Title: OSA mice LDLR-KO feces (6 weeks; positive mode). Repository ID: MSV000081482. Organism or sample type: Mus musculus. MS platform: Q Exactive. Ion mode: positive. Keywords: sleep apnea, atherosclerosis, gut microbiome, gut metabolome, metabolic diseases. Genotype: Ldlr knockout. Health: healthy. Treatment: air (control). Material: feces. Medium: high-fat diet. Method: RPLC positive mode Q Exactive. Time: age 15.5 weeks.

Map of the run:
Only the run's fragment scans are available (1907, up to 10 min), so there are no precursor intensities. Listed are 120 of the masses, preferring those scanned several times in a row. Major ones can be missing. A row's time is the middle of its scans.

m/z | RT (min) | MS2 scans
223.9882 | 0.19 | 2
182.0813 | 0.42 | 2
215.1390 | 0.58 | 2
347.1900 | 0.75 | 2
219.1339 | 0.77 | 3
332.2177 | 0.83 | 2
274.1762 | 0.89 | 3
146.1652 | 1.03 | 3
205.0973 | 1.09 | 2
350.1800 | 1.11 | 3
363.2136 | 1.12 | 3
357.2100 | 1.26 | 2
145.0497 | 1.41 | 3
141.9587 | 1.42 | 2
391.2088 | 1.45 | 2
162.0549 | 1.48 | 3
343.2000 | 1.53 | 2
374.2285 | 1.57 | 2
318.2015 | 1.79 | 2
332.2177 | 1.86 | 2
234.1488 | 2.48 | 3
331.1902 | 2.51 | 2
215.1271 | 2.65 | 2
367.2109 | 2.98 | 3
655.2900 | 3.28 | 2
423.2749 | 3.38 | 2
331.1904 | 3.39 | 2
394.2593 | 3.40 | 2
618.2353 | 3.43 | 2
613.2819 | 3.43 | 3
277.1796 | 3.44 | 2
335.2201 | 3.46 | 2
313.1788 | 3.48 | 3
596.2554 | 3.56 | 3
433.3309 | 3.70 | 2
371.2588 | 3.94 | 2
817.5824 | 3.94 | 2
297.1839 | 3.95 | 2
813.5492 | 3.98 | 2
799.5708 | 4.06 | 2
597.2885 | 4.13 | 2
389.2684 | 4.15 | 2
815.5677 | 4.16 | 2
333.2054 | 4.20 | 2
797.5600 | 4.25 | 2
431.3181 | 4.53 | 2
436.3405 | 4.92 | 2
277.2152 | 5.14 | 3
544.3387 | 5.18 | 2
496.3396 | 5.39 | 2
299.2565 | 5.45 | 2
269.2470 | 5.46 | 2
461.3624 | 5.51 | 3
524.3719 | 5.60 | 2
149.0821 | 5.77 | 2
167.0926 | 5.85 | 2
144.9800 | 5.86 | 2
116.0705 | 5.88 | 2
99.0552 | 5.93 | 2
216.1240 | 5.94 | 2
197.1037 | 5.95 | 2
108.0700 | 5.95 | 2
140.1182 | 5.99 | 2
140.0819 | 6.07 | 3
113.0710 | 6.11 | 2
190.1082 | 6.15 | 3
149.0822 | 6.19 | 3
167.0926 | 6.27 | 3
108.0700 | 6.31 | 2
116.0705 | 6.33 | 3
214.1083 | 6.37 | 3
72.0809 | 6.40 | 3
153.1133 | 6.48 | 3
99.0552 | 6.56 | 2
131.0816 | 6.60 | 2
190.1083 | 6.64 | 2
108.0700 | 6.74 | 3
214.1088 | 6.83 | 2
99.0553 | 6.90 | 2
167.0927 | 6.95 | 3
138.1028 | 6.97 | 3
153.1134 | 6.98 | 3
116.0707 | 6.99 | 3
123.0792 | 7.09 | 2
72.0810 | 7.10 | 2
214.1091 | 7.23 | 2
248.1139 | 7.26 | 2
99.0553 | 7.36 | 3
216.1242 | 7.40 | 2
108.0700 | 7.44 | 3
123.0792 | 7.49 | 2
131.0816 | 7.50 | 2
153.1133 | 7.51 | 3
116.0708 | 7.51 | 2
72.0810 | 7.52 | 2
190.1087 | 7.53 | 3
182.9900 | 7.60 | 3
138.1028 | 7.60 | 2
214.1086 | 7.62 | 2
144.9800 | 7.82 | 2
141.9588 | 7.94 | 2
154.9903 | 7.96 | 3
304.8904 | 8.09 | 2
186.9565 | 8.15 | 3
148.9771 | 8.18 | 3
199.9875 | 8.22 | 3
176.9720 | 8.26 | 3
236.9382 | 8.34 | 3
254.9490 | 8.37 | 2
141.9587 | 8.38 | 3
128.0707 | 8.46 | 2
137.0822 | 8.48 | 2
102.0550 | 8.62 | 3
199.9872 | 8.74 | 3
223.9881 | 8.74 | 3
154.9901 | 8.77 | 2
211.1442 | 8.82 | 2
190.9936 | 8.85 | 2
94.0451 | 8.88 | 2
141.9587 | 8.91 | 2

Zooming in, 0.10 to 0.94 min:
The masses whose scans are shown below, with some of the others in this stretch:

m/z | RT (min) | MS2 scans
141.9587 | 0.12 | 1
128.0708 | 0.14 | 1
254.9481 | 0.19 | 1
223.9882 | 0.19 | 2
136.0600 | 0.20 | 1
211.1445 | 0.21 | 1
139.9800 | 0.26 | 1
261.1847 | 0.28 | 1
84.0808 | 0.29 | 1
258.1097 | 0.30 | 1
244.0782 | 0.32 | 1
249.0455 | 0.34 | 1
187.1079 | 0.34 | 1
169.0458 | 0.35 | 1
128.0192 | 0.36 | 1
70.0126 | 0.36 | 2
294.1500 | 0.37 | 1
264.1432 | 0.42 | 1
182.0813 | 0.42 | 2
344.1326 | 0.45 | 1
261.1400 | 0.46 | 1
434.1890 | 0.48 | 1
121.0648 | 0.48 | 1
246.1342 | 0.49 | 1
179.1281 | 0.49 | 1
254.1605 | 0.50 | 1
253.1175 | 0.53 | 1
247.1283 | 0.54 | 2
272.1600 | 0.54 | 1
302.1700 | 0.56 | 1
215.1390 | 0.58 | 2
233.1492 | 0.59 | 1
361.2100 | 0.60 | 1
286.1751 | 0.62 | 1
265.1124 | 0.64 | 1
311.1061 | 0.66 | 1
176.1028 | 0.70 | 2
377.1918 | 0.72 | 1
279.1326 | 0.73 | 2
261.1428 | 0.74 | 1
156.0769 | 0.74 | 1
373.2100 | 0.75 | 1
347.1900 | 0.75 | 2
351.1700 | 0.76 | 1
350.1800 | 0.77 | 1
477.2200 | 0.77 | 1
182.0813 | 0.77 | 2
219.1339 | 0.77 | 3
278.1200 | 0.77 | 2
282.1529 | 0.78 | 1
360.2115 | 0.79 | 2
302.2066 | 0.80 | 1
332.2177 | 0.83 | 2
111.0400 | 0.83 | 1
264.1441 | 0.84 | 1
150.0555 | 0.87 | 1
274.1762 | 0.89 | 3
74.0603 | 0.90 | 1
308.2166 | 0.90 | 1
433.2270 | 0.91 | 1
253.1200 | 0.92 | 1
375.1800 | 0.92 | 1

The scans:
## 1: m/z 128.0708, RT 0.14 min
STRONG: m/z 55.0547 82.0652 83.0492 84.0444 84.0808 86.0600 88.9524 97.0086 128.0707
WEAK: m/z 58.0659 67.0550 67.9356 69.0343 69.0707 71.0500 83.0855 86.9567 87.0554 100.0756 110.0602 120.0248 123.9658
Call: Ion C6H10NO2+, likely [M+H]+ of C6H9NO2; structure open.
Possible structures for C6H11NO3 [M+H-H2O]+ (probability): Allysine, NC(CCCC=O)C(=O)O, p=10%; 5-oxo-norleucine, CC(=O)CCC(N)C(=O)O, p=5%; none of these, p=85%
Assigned peaks: 55.0547 C4H7+ (loss of C2H3NO2); 58.0659 C3H8N+ (loss of C3H2O2); 67.0550 C5H7+ (loss of CH3NO2); 69.0343 C4H5O+ (loss of C2H5NO); 69.0707 C5H9+ (loss of CHNO2); 71.0500 C4H7O+ (loss of C2H3NO); 82.0652 C5H8N+ (loss of CH2O2); 83.0492 C5H7O+ (loss of CH3NO); 84.0444 C4H6NO+ (loss of C2H4O); 84.0808 C5H10N+ (loss of CO2); 86.0600 C4H8NO+ (loss of C2H2O); 100.0756 C5H10NO+ (loss of CO); 110.0602 C6H8NO+ (loss of H2O); 128.0707 C6H10NO2+ (precursor)

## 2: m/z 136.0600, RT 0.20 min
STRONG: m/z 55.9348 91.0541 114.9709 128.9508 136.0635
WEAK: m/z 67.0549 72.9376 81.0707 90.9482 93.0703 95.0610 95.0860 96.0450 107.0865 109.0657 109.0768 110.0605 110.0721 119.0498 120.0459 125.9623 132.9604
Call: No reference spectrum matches. No confident formula. Low-mass fragments fit 67.0549 C5H7+.

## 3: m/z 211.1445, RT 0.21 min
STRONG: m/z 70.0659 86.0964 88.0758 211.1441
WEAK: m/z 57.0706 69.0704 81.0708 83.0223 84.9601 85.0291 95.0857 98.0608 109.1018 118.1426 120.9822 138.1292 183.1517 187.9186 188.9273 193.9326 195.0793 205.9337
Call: Tentatively Cyclo(proline-leucine), CC(C)CC1NC(=O)C2CCCN2C1=O or a related isomer (C11H18N2O2, [M+H]+).
Possible structures for C11H18N2O2 [M+H]+ (probability): Cyclo(proline-leucine), CC(C)CC1NC(=O)C2CCCN2C1=O, p=31%; CC(C)CC1C(=O)NC2CCCN2C1=O, p=4%; none of these, p=65%
Assigned peaks: 57.0706 C4H9+ (loss of C7H10N2O2); 69.0704 C5H9+ (loss of C6H10N2O2); 70.0659 C4H8N+ (loss of C7H11NO2); 81.0708 C6H9+ (loss of C5H10N2O2); 85.0291 C4H5O2+ (loss of C7H14N2); 86.0964 C5H12N+ (loss of C6H7NO2); 88.0758 C4H10NO+ (loss of C7H9NO); 95.0857 C7H11+ (loss of C4H8N2O2); 98.0608 C5H8NO+ (loss of C6H11NO); 109.1018 C8H13+ (loss of C3H6N2O2); 211.1441 C11H19N2O2+ (precursor)

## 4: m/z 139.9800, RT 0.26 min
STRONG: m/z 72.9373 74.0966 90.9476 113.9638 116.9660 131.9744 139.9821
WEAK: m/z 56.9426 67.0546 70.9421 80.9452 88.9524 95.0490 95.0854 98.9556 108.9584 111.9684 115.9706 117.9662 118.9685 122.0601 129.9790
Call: Reads as inorganic or metal-containing ion.

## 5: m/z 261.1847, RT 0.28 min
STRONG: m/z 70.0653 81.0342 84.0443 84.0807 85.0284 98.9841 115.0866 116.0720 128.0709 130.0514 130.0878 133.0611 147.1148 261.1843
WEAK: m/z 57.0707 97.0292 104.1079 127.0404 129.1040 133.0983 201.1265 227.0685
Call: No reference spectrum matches. No confident formula. Low-mass fragments fit 97.0292 C5H5O2+, 85.0284 C4H5O2+, 84.0807 C5H10N+, 81.0342 C5H5O+, 70.0653 C4H8N+, 57.0707 C4H9+. Often a marker: 84.0807 (lysine or pipecolate immonium), 70.0653 (proline immonium); isomers are possible.

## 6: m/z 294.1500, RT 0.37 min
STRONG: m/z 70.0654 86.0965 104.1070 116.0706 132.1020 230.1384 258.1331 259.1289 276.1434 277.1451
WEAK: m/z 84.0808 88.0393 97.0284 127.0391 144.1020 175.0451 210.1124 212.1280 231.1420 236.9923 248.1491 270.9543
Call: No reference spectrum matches. No confident formula. Low-mass fragments fit 116.0706 C5H10NO2+, 104.1070 C5H14NO+, 88.0393 C3H6NO2+, 86.0965 C5H12N+, 84.0808 C5H10N+, 70.0654 C4H8N+. Often a marker: 104.1070 (choline), 86.0965 (leucine or isoleucine immonium), 84.0808 (lysine or pipecolate immonium); isomers are possible.

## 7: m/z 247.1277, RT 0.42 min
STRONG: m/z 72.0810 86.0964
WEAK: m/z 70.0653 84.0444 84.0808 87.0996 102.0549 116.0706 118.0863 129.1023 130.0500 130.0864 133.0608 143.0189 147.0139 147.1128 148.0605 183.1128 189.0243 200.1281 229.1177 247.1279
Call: Ion C10H19N2O5+, likely [M+H]+ of C10H18N2O5; structure open.
Possible structures for C10H18N2O5 [M+H]+ (probability): Ile-Asp, CCC(C)C(N)C(=O)NC(CC(=O)O)C(=O)O, p=13%; Leu-Asp, CC(C)CC(N)C(=O)NC(CC(=O)O)C(=O)O, p=11%; Asp-Ile, CCC(C)C(NC(=O)C(N)CC(=O)O)C(=O)O, p=7%; none of these, p=69%
Assigned peaks: 72.0810 C4H10N+ (loss of C6H9NO5); 84.0444 C4H6NO+ (loss of C6H13NO4); 84.0808 C5H10N+ (loss of C5H9NO5); 86.0964 C5H12N+ (loss of C5H7NO5); 118.0863 C5H12NO2+ (loss of C5H7NO3); 129.1023 C6H13N2O+ (loss of C4H6O4); 130.0500 C5H8NO3+ (loss of C5H11NO2); 133.0608 C4H9N2O3+ (loss of C6H10O2); 148.0605 C5H10NO4+ (loss of C5H9NO); 183.1128 C9H15N2O2+ (loss of CH2O2 + H2O); 229.1177 C10H17N2O4+ (loss of H2O); 247.1279 C10H19N2O5+ (precursor)

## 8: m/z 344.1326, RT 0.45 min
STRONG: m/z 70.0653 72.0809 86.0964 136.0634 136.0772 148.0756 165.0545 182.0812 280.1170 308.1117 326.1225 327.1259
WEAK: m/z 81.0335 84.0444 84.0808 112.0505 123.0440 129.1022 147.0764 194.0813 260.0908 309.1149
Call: Likely N-Fructosyl tyrosine, O=C(O)C(Cc1ccc(O)cc1)NCC1(O)OC(CO)C(O)C1O or a close isomer (C15H21NO8, [M+H]+).
Possible structures for C15H21NO8 [M+H]+ (probability): N-Fructosyl tyrosine, O=C(O)C(Cc1ccc(O)cc1)NCC1(O)OC(CO)C(O)C1O, p=27%; N-(1-deoxy-fructopyranos-1-yl)-tyrosine betaine, O=C(O)C(Cc1ccc(O)cc1)NCC1(O)OCC(O)C(O)C1O, p=15%; O=C(O)C(Cc1ccc(O)cc1)NCC(=O)C(O)C(O)C(O)CO, p=3%; none of these, p=55%
Assigned peaks: 70.0653 C4H8N+; 72.0809 C4H10N+; 81.0335 C5H5O+; 84.0444 C4H6NO+; 84.0808 C5H10N+; 86.0964 C5H12N+; 123.0440 C7H7O2+; 148.0756 C9H10NO+ (loss of C6H12O7); 165.0545 C9H9O3+ (loss of C6H13NO5); 182.0812 C9H12NO3+ (loss of C6H10O5); 194.0813 C10H12NO3+ (loss of C5H10O5); 260.0908 C14H14NO4+; 280.1170 C14H18NO5+ (loss of CH2O2 + H2O); 308.1117 C15H18NO6+ (loss of 2 H2O); 326.1225 C15H20NO7+ (loss of H2O)

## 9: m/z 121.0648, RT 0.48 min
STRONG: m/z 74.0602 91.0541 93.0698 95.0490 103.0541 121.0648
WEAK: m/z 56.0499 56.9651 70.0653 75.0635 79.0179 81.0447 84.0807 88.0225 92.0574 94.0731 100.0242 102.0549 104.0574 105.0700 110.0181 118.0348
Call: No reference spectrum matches. No confident formula. Precursor loses H2O to 103.0541, CO to 93.0698, CH2O to 91.0541, C3H6 to 79.0179. Low-mass fragments fit 105.0700 C8H9+, 103.0541 C8H7+, 93.0698 C7H9+, 91.0541 C7H7+, 81.0447 C4H5N2+, 79.0179 C5H3O+. Often a marker: 91.0541 (benzyl or tropylium); isomers are possible.

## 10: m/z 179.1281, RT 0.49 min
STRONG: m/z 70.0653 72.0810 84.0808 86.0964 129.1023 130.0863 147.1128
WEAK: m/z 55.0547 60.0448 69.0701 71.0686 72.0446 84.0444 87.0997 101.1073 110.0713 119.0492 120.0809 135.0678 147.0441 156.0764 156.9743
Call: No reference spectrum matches. Formula candidates: C9H15N4+, score 0.22. Low-mass fragments fit 86.0964 C5H12N+, 84.0808 C5H10N+, 72.0810 C4H10N+, 70.0653 C4H8N+. Often a marker: 86.0964 (leucine or isoleucine immonium), 84.0808 (lysine or pipecolate immonium), 70.0653 (proline immonium); isomers are possible.

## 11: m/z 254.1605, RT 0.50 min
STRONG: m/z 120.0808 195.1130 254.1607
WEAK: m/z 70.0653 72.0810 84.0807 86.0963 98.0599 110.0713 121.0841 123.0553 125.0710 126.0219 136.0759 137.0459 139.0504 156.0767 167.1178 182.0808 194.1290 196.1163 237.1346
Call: Tentatively Verpacamide A, NC(N)=NCCCC1NC(=O)C2CCCN2C1=O or a related isomer (C11H19N5O2, [M+H]+).
Assigned peaks: 70.0653 C4H8N+ (loss of C7H12N4O2); 84.0807 C5H10N+ (loss of C6H10N4O2); 86.0963 C5H12N+ (loss of C6H8N4O2); 110.0713 C5H8N3+ (loss of C6H12N2O2); 120.0808 C8H10N+ (loss of C3H10N4O2); 136.0759 C8H10NO+ (loss of C3H10N4O); 137.0459 C5H5N4O+ (loss of C6H15NO); 139.0504 C6H7N2O2+ (loss of C5H13N3); 167.1178 C9H15N2O+ (loss of C2H5N3O); 194.1290 C10H16N3O+ (loss of CH4N2O); 195.1130 C10H15N2O2+ (loss of CH5N3); 237.1346 C11H17N4O2+ (loss of NH3); 254.1607 C11H20N5O2+ (precursor)

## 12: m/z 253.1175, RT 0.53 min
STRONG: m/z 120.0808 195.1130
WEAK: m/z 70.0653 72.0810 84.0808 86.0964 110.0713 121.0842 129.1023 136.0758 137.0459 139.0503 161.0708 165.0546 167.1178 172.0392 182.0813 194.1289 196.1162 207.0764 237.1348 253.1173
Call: Tentatively H-Phe-Ser-OH, NC(Cc1ccccc1)C(=O)NC(CO)C(=O)O or a related isomer (C12H16N2O4, [M+H]+).
Possible structures for C12H16N2O4 [M+H]+ (probability): H-Phe-Ser-OH, NC(Cc1ccccc1)C(=O)NC(CO)C(=O)O, p=40%; CC(N)C(=O)NC(Cc1ccc(O)cc1)C(=O)O, p=7%; none of these, p=53%
Assigned peaks: 70.0653 C4H8N+ (loss of C8H9NO4); 84.0808 C5H10N+ (loss of C7H7NO4); 86.0964 C5H12N+ (loss of C7H5NO4); 120.0808 C8H10N+ (loss of C4H7NO4); 136.0758 C8H10NO+ (loss of C4H7NO3); 165.0546 C9H9O3+ (loss of C3H8N2O); 182.0813 C9H12NO3+ (loss of C3H5NO); 195.1130 C10H15N2O2+ (loss of C2H2O2); 253.1173 C12H17N2O4+ (precursor)

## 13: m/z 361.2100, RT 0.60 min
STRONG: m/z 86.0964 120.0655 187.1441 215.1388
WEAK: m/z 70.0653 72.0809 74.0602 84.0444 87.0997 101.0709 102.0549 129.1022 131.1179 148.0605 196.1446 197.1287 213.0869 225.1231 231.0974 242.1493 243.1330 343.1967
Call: Tentatively Leu-Gln-Thr, CC(C)CC(N)C(=O)NC(CCC(N)=O)C(=O)NC(C(=O)O)C(C)O or a related isomer (C15H28N4O6, [M+H]+).
Possible structures for C15H28N4O6 [M+H]+ (probability): Leu-Gln-Thr, CC(C)CC(N)C(=O)NC(CCC(N)=O)C(=O)NC(C(=O)O)C(C)O, p=33%; Leu-Thr-Gln, CC(C)CC(N)C(=O)NC(C(=O)NC(CCC(N)=O)C(=O)O)C(C)O, p=5%; Ile-Gln-Thr, CCC(C)C(N)C(=O)NC(CCC(N)=O)C(=O)NC(C(=O)O)C(C)O, p=5%; none of these, p=57%
Assigned peaks: 70.0653 C4H8N+; 72.0809 C4H10N+; 74.0602 C3H8NO+; 84.0444 C4H6NO+; 86.0964 C5H12N+; 101.0709 C4H9N2O+; 102.0549 C4H8NO2+; 120.0655 C4H10NO3+; 129.1022 C6H13N2O+; 131.1179 C6H15N2O+; 148.0605 C5H10NO4+; 187.1441 C9H19N2O2+ (loss of C6H10N2O4); 196.1446 C10H18N3O+ (loss of C5H11NO5); 197.1287 C10H17N2O2+ (loss of C5H12N2O4); 213.0869 C9H13N2O4+ (loss of C6H16N2O2); 215.1388 C10H19N2O3+ (loss of C5H10N2O3); 225.1231 C11H17N2O3+ (loss of C4H12N2O3); 231.0974 C9H15N2O5+ (loss of C6H14N2O); 242.1493 C11H20N3O3+ (loss of C4H9NO3); 243.1330 C11H19N2O4+ (loss of C4H10N2O2); 343.1967 C15H27N4O5+ (loss of H2O)

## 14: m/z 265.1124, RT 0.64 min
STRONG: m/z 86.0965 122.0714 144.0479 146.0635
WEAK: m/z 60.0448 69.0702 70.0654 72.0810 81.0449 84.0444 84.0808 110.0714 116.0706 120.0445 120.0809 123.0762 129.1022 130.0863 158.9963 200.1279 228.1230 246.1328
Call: Ion formula probably C12H17N4OS+. Class: Diazines.
Assigned peaks: 70.0654 C4H8N+ (loss of C8H9N3OS); 72.0810 C4H10N+ (loss of C8H7N3OS); 84.0444 C4H6NO+ (loss of C8H11N3S); 84.0808 C5H10N+ (loss of C7H7N3OS); 86.0965 C5H12N+ (loss of C7H5N3OS); 110.0714 C5H8N3+ (loss of C7H9NOS); 120.0445 C7H6NO+ (loss of C5H11N3S); 120.0809 C8H10N+ (loss of C4H7N3OS); 122.0714 C6H8N3+ (loss of C6H9NOS); 129.1022 C6H13N2O+ (loss of C6H4N2S); 144.0479 C6H10NOS+ (loss of C6H7N3); 146.0635 C6H12NOS+ (loss of C6H5N3)

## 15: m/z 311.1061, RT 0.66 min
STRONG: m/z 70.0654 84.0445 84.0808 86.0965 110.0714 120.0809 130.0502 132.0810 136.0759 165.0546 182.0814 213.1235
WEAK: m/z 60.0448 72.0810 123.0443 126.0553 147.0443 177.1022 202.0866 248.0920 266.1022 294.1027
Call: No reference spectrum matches. Formula candidates: C14H19N2O4S+, score 0.37. Low-mass fragments fit 132.0810 C9H10N+, 130.0502 C5H8NO3+, 120.0809 C8H10N+, 86.0965 C5H12N+, 84.0808 C5H10N+, 84.0445 C4H6NO+, 72.0810 C4H10N+, 70.0654 C4H8N+, 60.0448 C2H6NO+. Often a marker: 120.0809 (phenylalanine immonium), 86.0965 (leucine or isoleucine immonium), 84.0808 (lysine or pipecolate immonium); isomers are possible.

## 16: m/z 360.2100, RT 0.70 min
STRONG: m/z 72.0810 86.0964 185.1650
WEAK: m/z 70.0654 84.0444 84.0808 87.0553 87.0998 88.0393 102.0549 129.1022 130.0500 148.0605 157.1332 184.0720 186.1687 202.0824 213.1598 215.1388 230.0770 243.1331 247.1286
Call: Ion C16H30N3O6+, likely [M+H]+ of C16H29N3O6; structure open.
Possible structures for C16H29N3O6 [M+H]+ (probability): Val-Ile-Glu, CCC(C)C(NC(=O)C(N)C(C)C)C(=O)NC(CCC(=O)O)C(=O)O, p=6%; Leu-Val-Glu, CC(C)CC(N)C(=O)NC(C(=O)NC(CCC(=O)O)C(=O)O)C(C)C, p=4%; Ile-Val-Glu, CCC(C)C(N)C(=O)NC(C(=O)NC(CCC(=O)O)C(=O)O)C(C)C, p=4%; none of these, p=86%
Assigned peaks: 70.0654 C4H8N+; 72.0810 C4H10N+; 86.0964 C5H12N+; 87.0553 C3H7N2O+; 148.0605 C5H10NO4+; 185.1650 C10H21N2O+ (loss of C6H9NO5); 213.1598 C11H21N2O2+ (loss of C5H9NO4); 215.1388 C10H19N2O3+ (loss of C6H11NO3); 230.0770 C8H12N3O5+ (loss of C8H18O); 247.1286 C10H19N2O5+ (loss of C6H11NO)

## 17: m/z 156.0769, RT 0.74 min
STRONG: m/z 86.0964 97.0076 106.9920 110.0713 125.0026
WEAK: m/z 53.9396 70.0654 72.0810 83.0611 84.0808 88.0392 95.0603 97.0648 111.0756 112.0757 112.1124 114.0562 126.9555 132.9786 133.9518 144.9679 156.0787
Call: [M+H]+ of C6H9N3O2, probably histidine, NC(Cc1c[nH]cn1)C(=O)O. Much of the strong signal is not assigned to this ion.

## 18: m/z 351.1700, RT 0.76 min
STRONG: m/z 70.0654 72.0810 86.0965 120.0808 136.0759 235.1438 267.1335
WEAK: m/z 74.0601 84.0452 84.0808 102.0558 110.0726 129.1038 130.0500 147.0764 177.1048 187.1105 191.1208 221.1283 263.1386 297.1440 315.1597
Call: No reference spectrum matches. Formula candidates: C21H23N2O3+, score 0.37. Low-mass fragments fit 130.0500 C5H8NO3+, 120.0808 C8H10N+, 102.0558 C4H8NO2+, 86.0965 C5H12N+, 84.0808 C5H10N+, 84.0452 C4H6NO+, 74.0601 C3H8NO+, 72.0810 C4H10N+, 70.0654 C4H8N+. Often a marker: 120.0808 (phenylalanine immonium), 86.0965 (leucine or isoleucine immonium), 84.0452 (glutamate or glutamine fragment); isomers are possible.

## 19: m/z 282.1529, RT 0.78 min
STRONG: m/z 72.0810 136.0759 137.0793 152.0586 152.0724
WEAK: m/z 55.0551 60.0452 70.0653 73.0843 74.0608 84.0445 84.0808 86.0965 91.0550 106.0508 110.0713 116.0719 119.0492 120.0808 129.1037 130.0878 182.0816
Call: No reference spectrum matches. No confident formula. Low-mass fragments fit 120.0808 C8H10N+, 86.0965 C5H12N+, 84.0808 C5H10N+, 84.0445 C4H6NO+, 74.0608 C3H8NO+, 72.0810 C4H10N+, 70.0653 C4H8N+, 60.0452 C2H6NO+, 55.0551 C4H7+. Often a marker: 84.0808 (lysine or pipecolate immonium); isomers are possible.

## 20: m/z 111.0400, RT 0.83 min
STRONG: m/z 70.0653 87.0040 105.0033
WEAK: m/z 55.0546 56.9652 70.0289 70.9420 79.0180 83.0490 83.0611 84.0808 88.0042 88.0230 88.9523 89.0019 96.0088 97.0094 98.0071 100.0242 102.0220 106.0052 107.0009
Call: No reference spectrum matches. No confident formula.

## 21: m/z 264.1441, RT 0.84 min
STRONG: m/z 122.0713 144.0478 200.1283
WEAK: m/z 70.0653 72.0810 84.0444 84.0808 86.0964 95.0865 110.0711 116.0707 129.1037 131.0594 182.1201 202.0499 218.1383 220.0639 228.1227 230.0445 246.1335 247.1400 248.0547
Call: Ion formula probably C11H22NO6+.

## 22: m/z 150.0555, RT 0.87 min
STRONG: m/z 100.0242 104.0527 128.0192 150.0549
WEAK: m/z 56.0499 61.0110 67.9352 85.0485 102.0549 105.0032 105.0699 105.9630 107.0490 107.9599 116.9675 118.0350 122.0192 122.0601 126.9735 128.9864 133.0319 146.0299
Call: Ion formula probably C8H8NO2+. May be an in-source fragment.

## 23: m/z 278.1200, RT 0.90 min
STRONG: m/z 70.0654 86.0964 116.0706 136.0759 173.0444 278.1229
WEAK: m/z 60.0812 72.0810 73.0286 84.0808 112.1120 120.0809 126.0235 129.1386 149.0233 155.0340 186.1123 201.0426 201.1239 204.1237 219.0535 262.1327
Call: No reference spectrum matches. Formula candidates: C15H20NO2S+, score 0.18. Low-mass fragments fit 120.0809 C8H10N+, 116.0706 C5H10NO2+, 112.1120 C7H14N+, 86.0964 C5H12N+, 84.0808 C5H10N+, 73.0286 C3H5O2+, 72.0810 C4H10N+, 70.0654 C4H8N+, 60.0812 C3H10N+. Often a marker: 86.0964 (leucine or isoleucine immonium), 84.0808 (lysine or pipecolate immonium), 70.0654 (proline immonium); isomers are possible.

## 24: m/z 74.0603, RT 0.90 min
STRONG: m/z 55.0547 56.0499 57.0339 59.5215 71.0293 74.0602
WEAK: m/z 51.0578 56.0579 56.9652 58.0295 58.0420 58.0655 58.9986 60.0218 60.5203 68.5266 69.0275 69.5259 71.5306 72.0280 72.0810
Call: Ion formula probably C3H8NO+. A better scan would help confirm this.

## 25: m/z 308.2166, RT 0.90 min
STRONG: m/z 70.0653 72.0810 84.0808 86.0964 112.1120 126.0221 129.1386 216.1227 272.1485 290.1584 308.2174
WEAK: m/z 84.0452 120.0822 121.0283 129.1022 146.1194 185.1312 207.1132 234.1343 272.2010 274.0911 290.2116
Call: Ion formula probably C13H30N3O5+.
Possible structures for C13H29N3O5 [M+H]+ (probability): NCCCNCCCCNCC(=O)C(O)C(O)C(O)CO (in silico), p=12%; none of these, p=88%
Assigned peaks: 70.0653 C4H8N+; 72.0810 C4H10N+; 84.0452 C4H6NO+; 84.0808 C5H10N+; 86.0964 C5H12N+; 112.1120 C7H14N+ (loss of C6H16N2O5); 121.0283 C7H5O2+; 129.1022 C6H13N2O+ (loss of C7H17NO4); 129.1386 C7H17N2+ (loss of C6H13NO5); 216.1227 C10H18NO4+; 234.1343 C10H20NO5+ (loss of C3H10N2); 308.2174 C13H30N3O5+ (precursor)

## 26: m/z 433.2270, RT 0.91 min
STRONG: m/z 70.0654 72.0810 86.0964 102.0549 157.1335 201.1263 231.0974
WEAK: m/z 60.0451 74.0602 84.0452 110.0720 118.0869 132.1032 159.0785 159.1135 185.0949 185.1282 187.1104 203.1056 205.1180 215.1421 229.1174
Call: Ion C18H33N4O8+, likely [M+H]+ of C18H32N4O8; structure open. A better scan would help confirm this.
Assigned peaks: 60.0451 C2H6NO+; 70.0654 C4H8N+; 72.0810 C4H10N+; 74.0602 C3H8NO+; 84.0452 C4H6NO+; 86.0964 C5H12N+; 102.0549 C4H8NO2+; 110.0720 C5H8N3+; 118.0869 C5H12NO2+; 157.1335 C8H17N2O+; 159.0785 C9H9N3+•; 159.1135 C7H15N2O2+; 185.1282 C9H17N2O2+; 187.1104 C11H13N3+•; 205.1180 C8H17N2O4+; 215.1421 C15H19O+; 229.1174 C10H17N2O4+; 231.0974 C9H15N2O5+

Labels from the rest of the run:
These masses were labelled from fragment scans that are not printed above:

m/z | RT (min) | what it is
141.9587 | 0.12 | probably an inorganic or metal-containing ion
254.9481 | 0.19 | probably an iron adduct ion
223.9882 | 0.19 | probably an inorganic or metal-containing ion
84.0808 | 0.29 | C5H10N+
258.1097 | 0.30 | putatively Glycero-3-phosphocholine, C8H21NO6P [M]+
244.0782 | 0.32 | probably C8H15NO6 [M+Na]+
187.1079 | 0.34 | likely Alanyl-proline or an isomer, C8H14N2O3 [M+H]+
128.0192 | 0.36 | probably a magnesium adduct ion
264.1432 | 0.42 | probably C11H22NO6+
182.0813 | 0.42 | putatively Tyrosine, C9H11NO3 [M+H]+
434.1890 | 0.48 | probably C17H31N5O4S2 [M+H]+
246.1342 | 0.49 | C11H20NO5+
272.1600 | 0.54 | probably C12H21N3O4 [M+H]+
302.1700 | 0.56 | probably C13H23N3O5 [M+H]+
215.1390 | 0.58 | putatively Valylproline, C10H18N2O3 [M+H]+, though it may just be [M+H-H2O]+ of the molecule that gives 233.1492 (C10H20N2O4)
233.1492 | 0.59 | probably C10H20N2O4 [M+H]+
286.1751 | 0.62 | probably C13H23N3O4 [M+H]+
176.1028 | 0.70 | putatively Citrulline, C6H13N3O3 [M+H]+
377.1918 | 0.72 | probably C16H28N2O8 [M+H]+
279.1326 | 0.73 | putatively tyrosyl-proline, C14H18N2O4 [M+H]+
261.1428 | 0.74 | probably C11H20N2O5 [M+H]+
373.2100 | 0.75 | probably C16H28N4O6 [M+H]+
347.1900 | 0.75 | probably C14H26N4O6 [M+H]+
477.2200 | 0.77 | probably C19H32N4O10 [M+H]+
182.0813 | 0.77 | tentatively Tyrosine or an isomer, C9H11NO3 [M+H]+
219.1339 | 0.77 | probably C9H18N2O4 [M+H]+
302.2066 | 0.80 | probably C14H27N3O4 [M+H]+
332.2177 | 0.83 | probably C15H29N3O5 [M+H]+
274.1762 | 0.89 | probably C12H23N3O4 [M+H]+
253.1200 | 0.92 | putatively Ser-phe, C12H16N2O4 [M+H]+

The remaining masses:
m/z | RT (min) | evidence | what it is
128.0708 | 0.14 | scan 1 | probably C6H9NO2 [M+H]+
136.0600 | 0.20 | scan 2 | unknown
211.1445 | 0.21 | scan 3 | tentatively Cyclo(proline-leucine) or an isomer, C11H18N2O2 [M+H]+
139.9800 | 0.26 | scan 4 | probably an inorganic or metal-containing ion
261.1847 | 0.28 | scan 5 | unknown
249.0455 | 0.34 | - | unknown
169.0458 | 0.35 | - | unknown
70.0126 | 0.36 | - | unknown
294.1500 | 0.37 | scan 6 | unknown
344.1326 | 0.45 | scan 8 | likely N-Fructosyl tyrosine or an isomer, C15H21NO8 [M+H]+
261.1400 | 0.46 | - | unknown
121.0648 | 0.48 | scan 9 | unknown
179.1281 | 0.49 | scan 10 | unknown
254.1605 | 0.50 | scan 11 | tentatively Verpacamide A or an isomer, C11H19N5O2 [M+H]+
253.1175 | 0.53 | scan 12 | tentatively H-Phe-Ser-OH or an isomer, C12H16N2O4 [M+H]+
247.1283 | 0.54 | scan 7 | probably C10H18N2O5 [M+H]+
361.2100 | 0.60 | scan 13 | tentatively Leu-Gln-Thr or an isomer, C15H28N4O6 [M+H]+
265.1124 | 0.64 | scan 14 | tentatively C12H17N4OS+
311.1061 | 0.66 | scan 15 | unknown
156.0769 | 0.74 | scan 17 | likely histidine, C6H9N3O2 [M+H]+ (the spectrum may be mixed)
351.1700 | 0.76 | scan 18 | unknown
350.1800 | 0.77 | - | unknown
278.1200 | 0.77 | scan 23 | unknown
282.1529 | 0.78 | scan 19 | unknown
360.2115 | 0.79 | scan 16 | probably C16H29N3O6 [M+H]+
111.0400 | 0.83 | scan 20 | unknown
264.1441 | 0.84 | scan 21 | tentatively C11H22NO6+
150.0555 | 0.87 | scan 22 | tentatively C8H8NO2+
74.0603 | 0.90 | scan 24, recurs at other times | tentatively C3H8NO+ (perhaps background, or a peak's tail)
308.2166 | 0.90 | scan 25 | tentatively C13H30N3O5+
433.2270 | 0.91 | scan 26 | probably C18H32N4O8 [M+H]+
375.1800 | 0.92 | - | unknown